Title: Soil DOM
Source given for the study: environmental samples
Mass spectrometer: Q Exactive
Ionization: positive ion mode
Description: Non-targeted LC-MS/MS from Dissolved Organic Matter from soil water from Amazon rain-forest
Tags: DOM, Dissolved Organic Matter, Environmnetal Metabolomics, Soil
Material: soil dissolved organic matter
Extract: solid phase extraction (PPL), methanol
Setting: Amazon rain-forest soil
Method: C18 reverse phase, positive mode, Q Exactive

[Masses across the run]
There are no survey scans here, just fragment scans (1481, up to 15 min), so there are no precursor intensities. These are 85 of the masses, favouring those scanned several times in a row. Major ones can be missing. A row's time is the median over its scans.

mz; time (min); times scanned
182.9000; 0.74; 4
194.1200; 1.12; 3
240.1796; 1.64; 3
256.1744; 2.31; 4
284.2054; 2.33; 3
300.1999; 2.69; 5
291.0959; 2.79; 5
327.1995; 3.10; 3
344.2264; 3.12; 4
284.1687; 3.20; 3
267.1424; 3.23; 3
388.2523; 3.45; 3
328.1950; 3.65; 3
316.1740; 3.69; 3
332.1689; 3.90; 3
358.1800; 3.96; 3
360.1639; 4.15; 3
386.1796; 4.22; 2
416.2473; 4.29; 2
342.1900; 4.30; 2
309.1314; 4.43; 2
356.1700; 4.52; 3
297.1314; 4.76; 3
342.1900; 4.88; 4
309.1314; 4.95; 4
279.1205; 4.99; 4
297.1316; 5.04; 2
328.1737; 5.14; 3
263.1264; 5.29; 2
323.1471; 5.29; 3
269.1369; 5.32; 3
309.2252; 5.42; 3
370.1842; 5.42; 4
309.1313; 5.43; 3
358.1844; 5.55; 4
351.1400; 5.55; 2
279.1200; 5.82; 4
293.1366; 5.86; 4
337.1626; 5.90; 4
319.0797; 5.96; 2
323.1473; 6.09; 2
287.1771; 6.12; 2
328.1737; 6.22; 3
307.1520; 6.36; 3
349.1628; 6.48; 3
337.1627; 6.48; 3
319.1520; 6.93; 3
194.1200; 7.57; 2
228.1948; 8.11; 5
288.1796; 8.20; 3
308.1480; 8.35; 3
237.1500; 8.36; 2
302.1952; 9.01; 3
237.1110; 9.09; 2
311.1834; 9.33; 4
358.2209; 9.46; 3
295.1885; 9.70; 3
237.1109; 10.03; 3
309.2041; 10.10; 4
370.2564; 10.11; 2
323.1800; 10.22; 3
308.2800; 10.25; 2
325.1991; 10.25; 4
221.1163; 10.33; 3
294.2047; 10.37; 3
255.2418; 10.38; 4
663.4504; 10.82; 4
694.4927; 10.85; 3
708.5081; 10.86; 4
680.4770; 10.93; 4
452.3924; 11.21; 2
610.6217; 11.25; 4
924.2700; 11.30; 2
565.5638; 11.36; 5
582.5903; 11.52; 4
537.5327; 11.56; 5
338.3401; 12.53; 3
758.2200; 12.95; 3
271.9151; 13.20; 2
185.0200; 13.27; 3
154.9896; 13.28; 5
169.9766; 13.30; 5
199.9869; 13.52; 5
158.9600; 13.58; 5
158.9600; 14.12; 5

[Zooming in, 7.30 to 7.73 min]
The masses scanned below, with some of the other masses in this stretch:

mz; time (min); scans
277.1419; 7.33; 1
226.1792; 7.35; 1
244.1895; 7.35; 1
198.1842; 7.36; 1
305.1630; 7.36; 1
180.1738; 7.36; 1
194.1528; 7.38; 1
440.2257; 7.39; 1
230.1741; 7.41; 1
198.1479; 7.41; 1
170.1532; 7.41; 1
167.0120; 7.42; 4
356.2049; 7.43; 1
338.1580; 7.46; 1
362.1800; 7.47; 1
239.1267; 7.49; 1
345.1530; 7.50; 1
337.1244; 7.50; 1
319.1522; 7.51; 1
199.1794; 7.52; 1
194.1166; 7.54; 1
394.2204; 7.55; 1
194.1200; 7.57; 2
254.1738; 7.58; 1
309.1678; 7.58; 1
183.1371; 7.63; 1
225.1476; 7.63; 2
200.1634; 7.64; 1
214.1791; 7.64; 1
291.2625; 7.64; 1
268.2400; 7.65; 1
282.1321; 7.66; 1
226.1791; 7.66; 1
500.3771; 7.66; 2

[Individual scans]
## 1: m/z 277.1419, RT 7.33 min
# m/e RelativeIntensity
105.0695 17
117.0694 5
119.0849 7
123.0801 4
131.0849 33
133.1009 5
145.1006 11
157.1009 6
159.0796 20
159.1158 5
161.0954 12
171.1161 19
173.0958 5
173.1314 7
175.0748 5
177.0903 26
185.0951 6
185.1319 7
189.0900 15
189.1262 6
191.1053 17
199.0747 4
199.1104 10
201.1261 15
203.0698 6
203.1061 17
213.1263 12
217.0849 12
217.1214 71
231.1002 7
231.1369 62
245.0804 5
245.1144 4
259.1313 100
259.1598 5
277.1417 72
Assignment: Ion formula C16H21O4+; adduct and structure open. (p = 1.00).
Peaks:
277.1417 = precursor
259.1313 = C16H19O3+ loss of H2O
231.1369 = C15H19O2+ loss of CH2O2
231.1002 = C14H15O3+ loss of C2H6O
217.1214 = C14H17O2+ loss of C2H4O2
217.0849 = C13H13O3+ loss of C3H8O
213.1263 = C15H17O+ loss of CH2O2 + H2O
203.1061 = C13H15O2+ loss of C3H6O2
203.0698 = C12H11O3+ loss of C4H10O
201.1261 = C14H17O+ loss of C2H4O3
199.1104 = C14H15O+ loss of C2H6O3
199.0747 = C13H11O2+
191.1053 = C12H15O2+ loss of C4H6O2
189.1262 = C13H17O+ loss of C3H4O3
189.0900 = C12H13O2+ loss of C4H8O2
185.1319 = C14H17+ loss of C2H4O4
185.0951 = C13H13O+ loss of C3H8O3
177.0903 = C11H13O2+ loss of C5H8O2
175.0748 = C11H11O2+ loss of C5H10O2
173.1314 = C13H17+ loss of C3H4O4
173.0958 = C12H13O+ loss of C4H8O3
171.1161 = C13H15+ loss of C3H6O4
161.0954 = C11H13O+ loss of C5H8O3
159.1158 = C12H15+ loss of C4H6O4
159.0796 = C11H11O+ loss of C5H10O3
157.1009 = C12H13+ loss of C4H8O4
145.1006 = C11H13+ loss of C5H8O4
133.1009 = C10H13+ loss of C6H8O4
131.0849 = C10H11+ loss of C6H10O4
119.0849 = C9H11+ loss of C7H10O4
117.0694 = C9H9+ loss of C7H12O4
105.0695 = C8H9+ loss of C8H12O4

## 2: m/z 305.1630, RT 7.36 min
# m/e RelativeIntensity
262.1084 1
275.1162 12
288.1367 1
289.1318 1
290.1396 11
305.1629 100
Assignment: C20H21N2O+; most likely C20H20N2O as [M+H]+. No structure assigned. (p = 0.77).
Structure candidates for C20H20N2O [M+H]+, most likely first:
Cc1coc2c3ccc4c(c3c3[nH]cnc3c12)CCCC4(C)C: 0.12
none of these: 0.88
Peaks:
305.1629 = precursor
290.1396 = C19H18N2O+•
289.1318 = C19H17N2O+ loss of CH4
288.1367 = C20H18NO+ loss of NH3
275.1162 = C18H15N2O+ loss of C2H6

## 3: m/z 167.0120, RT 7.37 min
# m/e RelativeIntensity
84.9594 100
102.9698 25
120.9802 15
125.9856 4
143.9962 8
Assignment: Reads as inorganic or metal-containing ion. (p = 0.80)

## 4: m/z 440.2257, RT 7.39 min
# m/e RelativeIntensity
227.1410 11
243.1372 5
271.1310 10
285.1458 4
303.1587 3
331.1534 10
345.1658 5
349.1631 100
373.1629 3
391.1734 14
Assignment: C22H34NO8+; most likely C22H30O8 as [M+NH4]+. No structure assigned. (p = 0.94).
Peaks:
391.1734 = C21H27O7+
349.1631 = C19H25O6+ loss of C3H9NO2
331.1534 = C19H23O5+
243.1372 = C16H19O2+ loss of C6H15NO6

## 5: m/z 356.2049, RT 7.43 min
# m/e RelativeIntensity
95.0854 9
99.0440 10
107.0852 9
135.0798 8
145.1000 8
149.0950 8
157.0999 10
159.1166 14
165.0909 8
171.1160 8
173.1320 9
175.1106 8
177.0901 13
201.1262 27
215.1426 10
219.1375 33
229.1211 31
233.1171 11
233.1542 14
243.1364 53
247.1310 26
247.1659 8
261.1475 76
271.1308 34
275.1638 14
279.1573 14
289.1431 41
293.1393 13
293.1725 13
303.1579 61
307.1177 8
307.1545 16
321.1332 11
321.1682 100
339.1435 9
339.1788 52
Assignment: C18H30NO6+; most likely C18H26O6 as [M+NH4]+. No structure assigned. (p = 0.95).
Peaks:
339.1788 = C18H27O6+ loss of NH3
321.1682 = C18H25O5+ loss of H2O + NH3
303.1579 = C18H23O4+ loss of 2 H2O + NH3
293.1725 = C17H25O4+ loss of CH5NO2
289.1431 = C17H21O4+
279.1573 = C16H23O4+ loss of C2H7NO2
275.1638 = C17H23O3+
271.1308 = C17H19O3+
261.1475 = C16H21O3+
247.1310 = C15H19O3+
243.1364 = C16H19O2+
229.1211 = C15H17O2+
219.1375 = C14H19O2+ loss of C4H11NO4
215.1426 = C15H19O+
177.0901 = C11H13O2+ loss of C7H17NO4
175.1106 = C12H15O+ loss of C6H15NO5
173.1320 = C13H17+ loss of C5H13NO6
171.1160 = C13H15+
165.0909 = C10H13O2+ loss of C8H17NO4
159.1166 = C12H15+ loss of C6H15NO6
157.0999 = C12H13+
149.0950 = C10H13O+
145.1000 = C11H13+
135.0798 = C9H11O+
107.0852 = C8H11+
99.0440 = C5H7O2+
95.0854 = C7H11+

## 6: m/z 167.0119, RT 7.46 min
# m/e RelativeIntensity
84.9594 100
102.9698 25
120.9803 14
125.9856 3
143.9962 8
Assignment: Reads as inorganic or metal-containing ion. (p = 0.80)

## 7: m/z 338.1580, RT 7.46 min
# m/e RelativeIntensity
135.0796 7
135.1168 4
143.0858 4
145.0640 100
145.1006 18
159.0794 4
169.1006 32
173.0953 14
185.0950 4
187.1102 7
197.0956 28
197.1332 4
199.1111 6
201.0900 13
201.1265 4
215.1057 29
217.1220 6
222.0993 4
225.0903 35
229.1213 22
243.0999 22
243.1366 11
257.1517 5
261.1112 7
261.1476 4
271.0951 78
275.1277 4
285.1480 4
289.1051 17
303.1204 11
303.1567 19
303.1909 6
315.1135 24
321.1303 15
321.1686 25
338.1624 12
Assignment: C17H24NO6+; most likely C17H20O6 as [M+NH4]+. No structure assigned. (p = 0.99).
Structure candidates for C17H20O6 [M+NH4]+, most likely first:
Oidiolactone A, COC1OC(=O)C=C2C3(C)CCCC4(C)C(=O)OC(C43)C3OC213: 0.17
Oidiolactone I, COC(=O)C=C1C2(C)CCCC3(C)C(=O)OC(C32)C2OC12C=O: 0.10
none of these: 0.73
Peaks:
303.1204 = C17H19O5+ loss of H2O + NH3
289.1051 = C16H17O5+
271.0951 = C16H15O4+
261.1476 = C16H21O3+ loss of CH3NO3
261.1112 = C15H17O4+ loss of C2H7NO2
243.1366 = C16H19O2+ loss of CH5NO4
243.0999 = C15H15O3+
229.1213 = C15H17O2+ loss of C2H7NO4
225.0903 = C15H13O2+
217.1220 = C14H17O2+ loss of C3H7NO4
215.1057 = C14H15O2+ loss of C3H9NO4
201.1265 = C14H17O+ loss of C3H7NO5
201.0900 = C13H13O2+ loss of C4H11NO4
199.1111 = C14H15O+ loss of C3H9NO5
197.0956 = C14H13O+
187.1102 = C13H15O+ loss of C4H9NO5
185.0950 = C13H13O+ loss of C4H11NO5
173.0953 = C12H13O+ loss of C5H11NO5
169.1006 = C13H13+ loss of C4H11NO6
145.1006 = C11H13+ loss of C6H11NO6
145.0640 = C10H9O+ loss of C7H15NO5
135.1168 = C10H15+
135.0796 = C9H11O+

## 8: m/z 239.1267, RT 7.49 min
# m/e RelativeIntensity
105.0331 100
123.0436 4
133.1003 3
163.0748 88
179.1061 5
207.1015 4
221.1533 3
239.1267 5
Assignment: C13H19O4+; most likely C13H18O4 as [M+H]+. No structure assigned. (p = 0.96). Class: Benzene and substituted derivatives.
Peaks:
239.1267 = precursor
179.1061 = C11H15O2+ loss of C2H4O2
163.0748 = C10H11O2+ loss of C3H8O2
105.0331 = C7H5O+ loss of C6H14O3

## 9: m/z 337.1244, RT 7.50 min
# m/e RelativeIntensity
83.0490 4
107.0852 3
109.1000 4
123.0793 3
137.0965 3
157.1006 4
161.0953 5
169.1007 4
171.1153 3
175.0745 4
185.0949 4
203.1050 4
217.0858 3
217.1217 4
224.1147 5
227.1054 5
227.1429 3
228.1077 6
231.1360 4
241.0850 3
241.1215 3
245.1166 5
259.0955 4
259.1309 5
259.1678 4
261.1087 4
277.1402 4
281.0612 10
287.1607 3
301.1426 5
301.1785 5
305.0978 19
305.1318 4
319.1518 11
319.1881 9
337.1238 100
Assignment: Best ion formula, uncertain: C15H22NaO7+. (p = 0.54).
Peaks:
337.1238 = precursor
305.0978 = C14H18NaO6+ loss of CH4O
281.0612 = C11H14NaO7+ loss of C4H8
261.1087 = C13H18NaO4+ loss of C2H4O3
259.0955 = C15H15O4+
245.1166 = C15H17O3+
241.0850 = C15H13O3+
217.1217 = C14H17O2+
217.0858 = C13H13O3+
203.1050 = C13H15O2+
185.0949 = C13H13O+
175.0745 = C11H11O2+
171.1153 = C13H15+
169.1007 = C13H13+
161.0953 = C11H13O+ loss of C4H9NaO6
157.1006 = C12H13+
137.0965 = C9H13O+
123.0793 = C8H11O+
109.1000 = C8H13+
107.0852 = C8H11+
83.0490 = C5H7O+

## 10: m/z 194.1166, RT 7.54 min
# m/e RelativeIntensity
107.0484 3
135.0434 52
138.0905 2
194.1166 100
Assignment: Ion formula C11H16NO2+; adduct and structure open. (p = 0.99).
Peaks:
194.1166 = precursor
135.0434 = C8H7O2+ loss of C3H9N
107.0484 = C7H7O+ loss of C4H9NO

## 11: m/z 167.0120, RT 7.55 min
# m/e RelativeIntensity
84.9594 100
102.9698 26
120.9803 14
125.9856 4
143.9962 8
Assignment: Reads as inorganic or metal-containing ion. (p = 0.80)

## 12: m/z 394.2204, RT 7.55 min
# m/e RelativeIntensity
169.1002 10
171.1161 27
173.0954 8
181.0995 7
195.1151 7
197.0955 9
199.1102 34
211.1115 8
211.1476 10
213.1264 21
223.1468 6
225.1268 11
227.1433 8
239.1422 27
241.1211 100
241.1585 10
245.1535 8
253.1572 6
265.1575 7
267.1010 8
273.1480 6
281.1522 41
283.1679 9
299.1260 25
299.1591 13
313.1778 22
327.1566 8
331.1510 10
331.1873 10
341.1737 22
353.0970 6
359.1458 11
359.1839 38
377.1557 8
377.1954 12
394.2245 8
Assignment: Best ion formula, uncertain: C21H32NO6+. (p = 0.81).
Peaks:
394.2245 = precursor
377.1954 = C21H29O6+ loss of NH3
359.1839 = C21H27O5+ loss of H2O + NH3
341.1737 = C21H25O4+ loss of 2 H2O + NH3
327.1566 = C20H23O4+
313.1778 = C20H25O3+
299.1260 = C18H19O4+
283.1679 = C19H23O2+
281.1522 = C19H21O2+
273.1480 = C17H21O3+ loss of C4H11NO3
265.1575 = C19H21O+
253.1572 = C18H21O+
245.1535 = C16H21O2+ loss of C5H11NO4
241.1585 = C17H21O+ loss of C4H11NO5
213.1264 = C15H17O+ loss of C6H15NO5
211.1476 = C16H19+ loss of C5H13NO6
211.1115 = C15H15O+
199.1102 = C14H15O+ loss of C7H17NO5
197.0955 = C14H13O+
195.1151 = C15H15+
181.0995 = C14H13+
173.0954 = C12H13O+
171.1161 = C13H15+
169.1002 = C13H13+

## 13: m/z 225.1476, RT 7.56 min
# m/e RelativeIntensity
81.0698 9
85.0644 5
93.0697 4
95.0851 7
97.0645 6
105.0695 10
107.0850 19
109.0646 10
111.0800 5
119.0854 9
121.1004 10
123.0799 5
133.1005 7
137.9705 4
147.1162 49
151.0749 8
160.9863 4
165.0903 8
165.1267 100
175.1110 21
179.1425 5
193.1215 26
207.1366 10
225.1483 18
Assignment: C13H21O3+; most likely C13H20O3 as [M+H]+. No structure assigned. (p = 0.97).
Peaks:
225.1483 = precursor
207.1366 = C13H19O2+ loss of H2O
193.1215 = C12H17O2+ loss of CH4O
179.1425 = C12H19O+ loss of CH2O2
175.1110 = C12H15O+
165.1267 = C11H17O+ loss of C2H4O2
165.0903 = C10H13O2+ loss of C3H8O
151.0749 = C9H11O2+ loss of C4H10O
147.1162 = C11H15+ loss of C2H6O3
133.1005 = C10H13+ loss of C3H8O3
123.0799 = C8H11O+ loss of C5H10O2
121.1004 = C9H13+ loss of C4H8O3
119.0854 = C9H11+ loss of C4H10O3
111.0800 = C7H11O+ loss of C6H10O2
109.0646 = C7H9O+ loss of C6H12O2
107.0850 = C8H11+ loss of C5H10O3
105.0695 = C8H9+ loss of C5H12O3
97.0645 = C6H9O+ loss of C7H12O2
95.0851 = C7H11+ loss of C6H10O3
85.0644 = C5H9O+ loss of C8H12O2
81.0698 = C6H9+ loss of C7H12O3

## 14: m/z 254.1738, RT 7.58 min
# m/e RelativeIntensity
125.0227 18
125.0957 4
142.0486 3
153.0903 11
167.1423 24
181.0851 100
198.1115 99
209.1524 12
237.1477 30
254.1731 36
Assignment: Ion formula C14H24NO3+; adduct and structure open. (p = 0.99).
Peaks:
254.1731 = precursor
237.1477 = C14H21O3+ loss of NH3
209.1524 = C13H21O2+ loss of CH3NO
198.1115 = C10H16NO3+ loss of C4H8
181.0851 = C10H13O3+ loss of C4H11N
167.1423 = C11H19O+ loss of C3H5NO2
153.0903 = C9H13O2+ loss of C5H11NO
125.0227 = C6H5O3+ loss of C8H19N

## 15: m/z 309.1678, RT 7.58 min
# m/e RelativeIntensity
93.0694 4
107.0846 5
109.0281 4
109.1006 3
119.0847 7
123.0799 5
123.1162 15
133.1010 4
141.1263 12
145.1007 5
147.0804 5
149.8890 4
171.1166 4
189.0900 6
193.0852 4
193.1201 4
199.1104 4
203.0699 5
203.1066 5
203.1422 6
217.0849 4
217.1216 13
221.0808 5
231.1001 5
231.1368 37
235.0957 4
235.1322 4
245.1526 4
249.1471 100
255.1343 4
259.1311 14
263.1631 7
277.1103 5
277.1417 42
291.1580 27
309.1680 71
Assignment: Ion formula C17H25O5+; adduct and structure open. (p = 0.99).
Peaks:
309.1680 = precursor
291.1580 = C17H23O4+ loss of H2O
277.1417 = C16H21O4+ loss of CH4O
263.1631 = C16H23O3+ loss of CH2O2
259.1311 = C16H19O3+
249.1471 = C15H21O3+ loss of C2H4O2
231.1368 = C15H19O2+ loss of C2H6O3
231.1001 = C14H15O3+
221.0808 = C12H13O4+ loss of C5H12O
217.1216 = C14H17O2+ loss of C3H8O3
203.1422 = C14H19O+ loss of C3H6O4
203.1066 = C13H15O2+ loss of C4H10O3
189.0900 = C12H13O2+ loss of C5H12O3
147.0804 = C10H11O+ loss of C7H14O4
145.1007 = C11H13+ loss of C6H12O5
141.1263 = C9H17O+ loss of C8H8O4
123.1162 = C9H15+ loss of C8H10O5
123.0799 = C8H11O+ loss of C9H14O4
119.0847 = C9H11+ loss of C8H14O5
109.0281 = C6H5O2+
107.0846 = C8H11+

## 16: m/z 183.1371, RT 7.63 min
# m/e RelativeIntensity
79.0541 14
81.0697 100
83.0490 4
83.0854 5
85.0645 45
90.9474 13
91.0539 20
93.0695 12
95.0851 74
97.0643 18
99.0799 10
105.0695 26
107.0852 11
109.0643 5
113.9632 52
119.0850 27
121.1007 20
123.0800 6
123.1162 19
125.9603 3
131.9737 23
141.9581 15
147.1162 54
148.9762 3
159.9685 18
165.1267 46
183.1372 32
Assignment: Ion formula C11H19O2+; adduct and structure open. (p = 1.00).
Peaks:
183.1372 = precursor
165.1267 = C11H17O+ loss of H2O
147.1162 = C11H15+ loss of 2 H2O
123.1162 = C9H15+ loss of C2H4O2
123.0800 = C8H11O+ loss of C3H8O
121.1007 = C9H13+ loss of C2H6O2
119.0850 = C9H11+
109.0643 = C7H9O+ loss of C4H10O
107.0852 = C8H11+ loss of C3H8O2
105.0695 = C8H9+
99.0799 = C6H11O+ loss of C5H8O
97.0643 = C6H9O+ loss of C5H10O
95.0851 = C7H11+ loss of C4H8O2
93.0695 = C7H9+ loss of C4H10O2
91.0539 = C7H7+
85.0645 = C5H9O+ loss of C6H10O
83.0854 = C6H11+ loss of C5H8O2
83.0490 = C5H7O+ loss of C6H12O
81.0697 = C6H9+ loss of C5H10O2
79.0541 = C6H7+ loss of C5H12O2

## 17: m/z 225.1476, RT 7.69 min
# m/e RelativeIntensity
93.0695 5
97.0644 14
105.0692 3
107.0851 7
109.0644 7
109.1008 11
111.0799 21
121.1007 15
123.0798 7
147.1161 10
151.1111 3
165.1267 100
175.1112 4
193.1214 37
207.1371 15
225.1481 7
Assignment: C13H21O3+; most likely C13H20O3 as [M+H]+. No structure assigned. (p = 0.95).
Peaks:
225.1481 = precursor
207.1371 = C13H19O2+ loss of H2O
193.1214 = C12H17O2+ loss of CH4O
165.1267 = C11H17O+ loss of C2H4O2
147.1161 = C11H15+ loss of C2H6O3
123.0798 = C8H11O+ loss of C5H10O2
121.1007 = C9H13+ loss of C4H8O3
111.0799 = C7H11O+ loss of C6H10O2
109.1008 = C8H13+ loss of C5H8O3
109.0644 = C7H9O+ loss of C6H12O2
107.0851 = C8H11+ loss of C5H10O3
97.0644 = C6H9O+ loss of C7H12O2
93.0695 = C7H9+ loss of C6H12O3

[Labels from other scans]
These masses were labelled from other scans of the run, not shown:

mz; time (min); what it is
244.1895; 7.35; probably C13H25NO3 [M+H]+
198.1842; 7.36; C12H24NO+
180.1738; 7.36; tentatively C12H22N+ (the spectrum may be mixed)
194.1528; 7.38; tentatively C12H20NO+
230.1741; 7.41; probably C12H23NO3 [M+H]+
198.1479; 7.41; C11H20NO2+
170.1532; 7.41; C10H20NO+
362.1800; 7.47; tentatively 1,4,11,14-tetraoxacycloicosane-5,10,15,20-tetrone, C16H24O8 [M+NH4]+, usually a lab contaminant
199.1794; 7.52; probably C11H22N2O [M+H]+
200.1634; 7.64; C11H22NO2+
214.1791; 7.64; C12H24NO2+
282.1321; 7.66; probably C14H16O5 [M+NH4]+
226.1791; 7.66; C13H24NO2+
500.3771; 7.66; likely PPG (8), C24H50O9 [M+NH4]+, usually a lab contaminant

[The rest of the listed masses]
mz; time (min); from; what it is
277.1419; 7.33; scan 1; C16H21O4+
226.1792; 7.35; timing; probably [M+H-H2O]+ of the molecule that gives 244.1895 (C13H25NO3)
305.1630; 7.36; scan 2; probably C20H20N2O [M+H]+
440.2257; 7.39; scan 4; probably C22H30O8 [M+NH4]+
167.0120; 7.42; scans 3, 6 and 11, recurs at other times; probably an inorganic or metal-containing ion (perhaps background, or a peak's tail)
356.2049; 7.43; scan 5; probably C18H26O6 [M+NH4]+
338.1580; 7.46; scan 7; probably C17H20O6 [M+NH4]+
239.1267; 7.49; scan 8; probably C13H18O4 [M+H]+
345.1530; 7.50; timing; probably [M+H]+ of the molecule that gives 362.1800 (C16H24O8), usually a lab contaminant
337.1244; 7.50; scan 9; tentatively C15H22NaO7+
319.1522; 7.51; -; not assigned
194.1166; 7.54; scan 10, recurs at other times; C11H16NO2+ (perhaps background, or a peak's tail)
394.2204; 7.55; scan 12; tentatively C21H32NO6+
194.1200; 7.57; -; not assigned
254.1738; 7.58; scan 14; C14H24NO3+
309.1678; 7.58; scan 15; C17H25O5+
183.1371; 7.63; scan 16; C11H19O2+
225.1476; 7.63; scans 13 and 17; probably C13H20O3 [M+H]+
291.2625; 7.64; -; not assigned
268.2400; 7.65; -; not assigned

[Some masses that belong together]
- At 7.35 min, 2 masses probably come from one molecule, C13H25NO3: 244.1895 [M+H]+ and 226.1792 [M+H-H2O]+.
- At 7.47 min, 2 masses probably come from one molecule, tentatively 1,4,11,14-tetraoxacycloicosane-5,10,15,20-tetrone (C16H24O8), usually a lab contaminant: 362.1800 [M+NH4]+ and 345.1530 [M+H]+.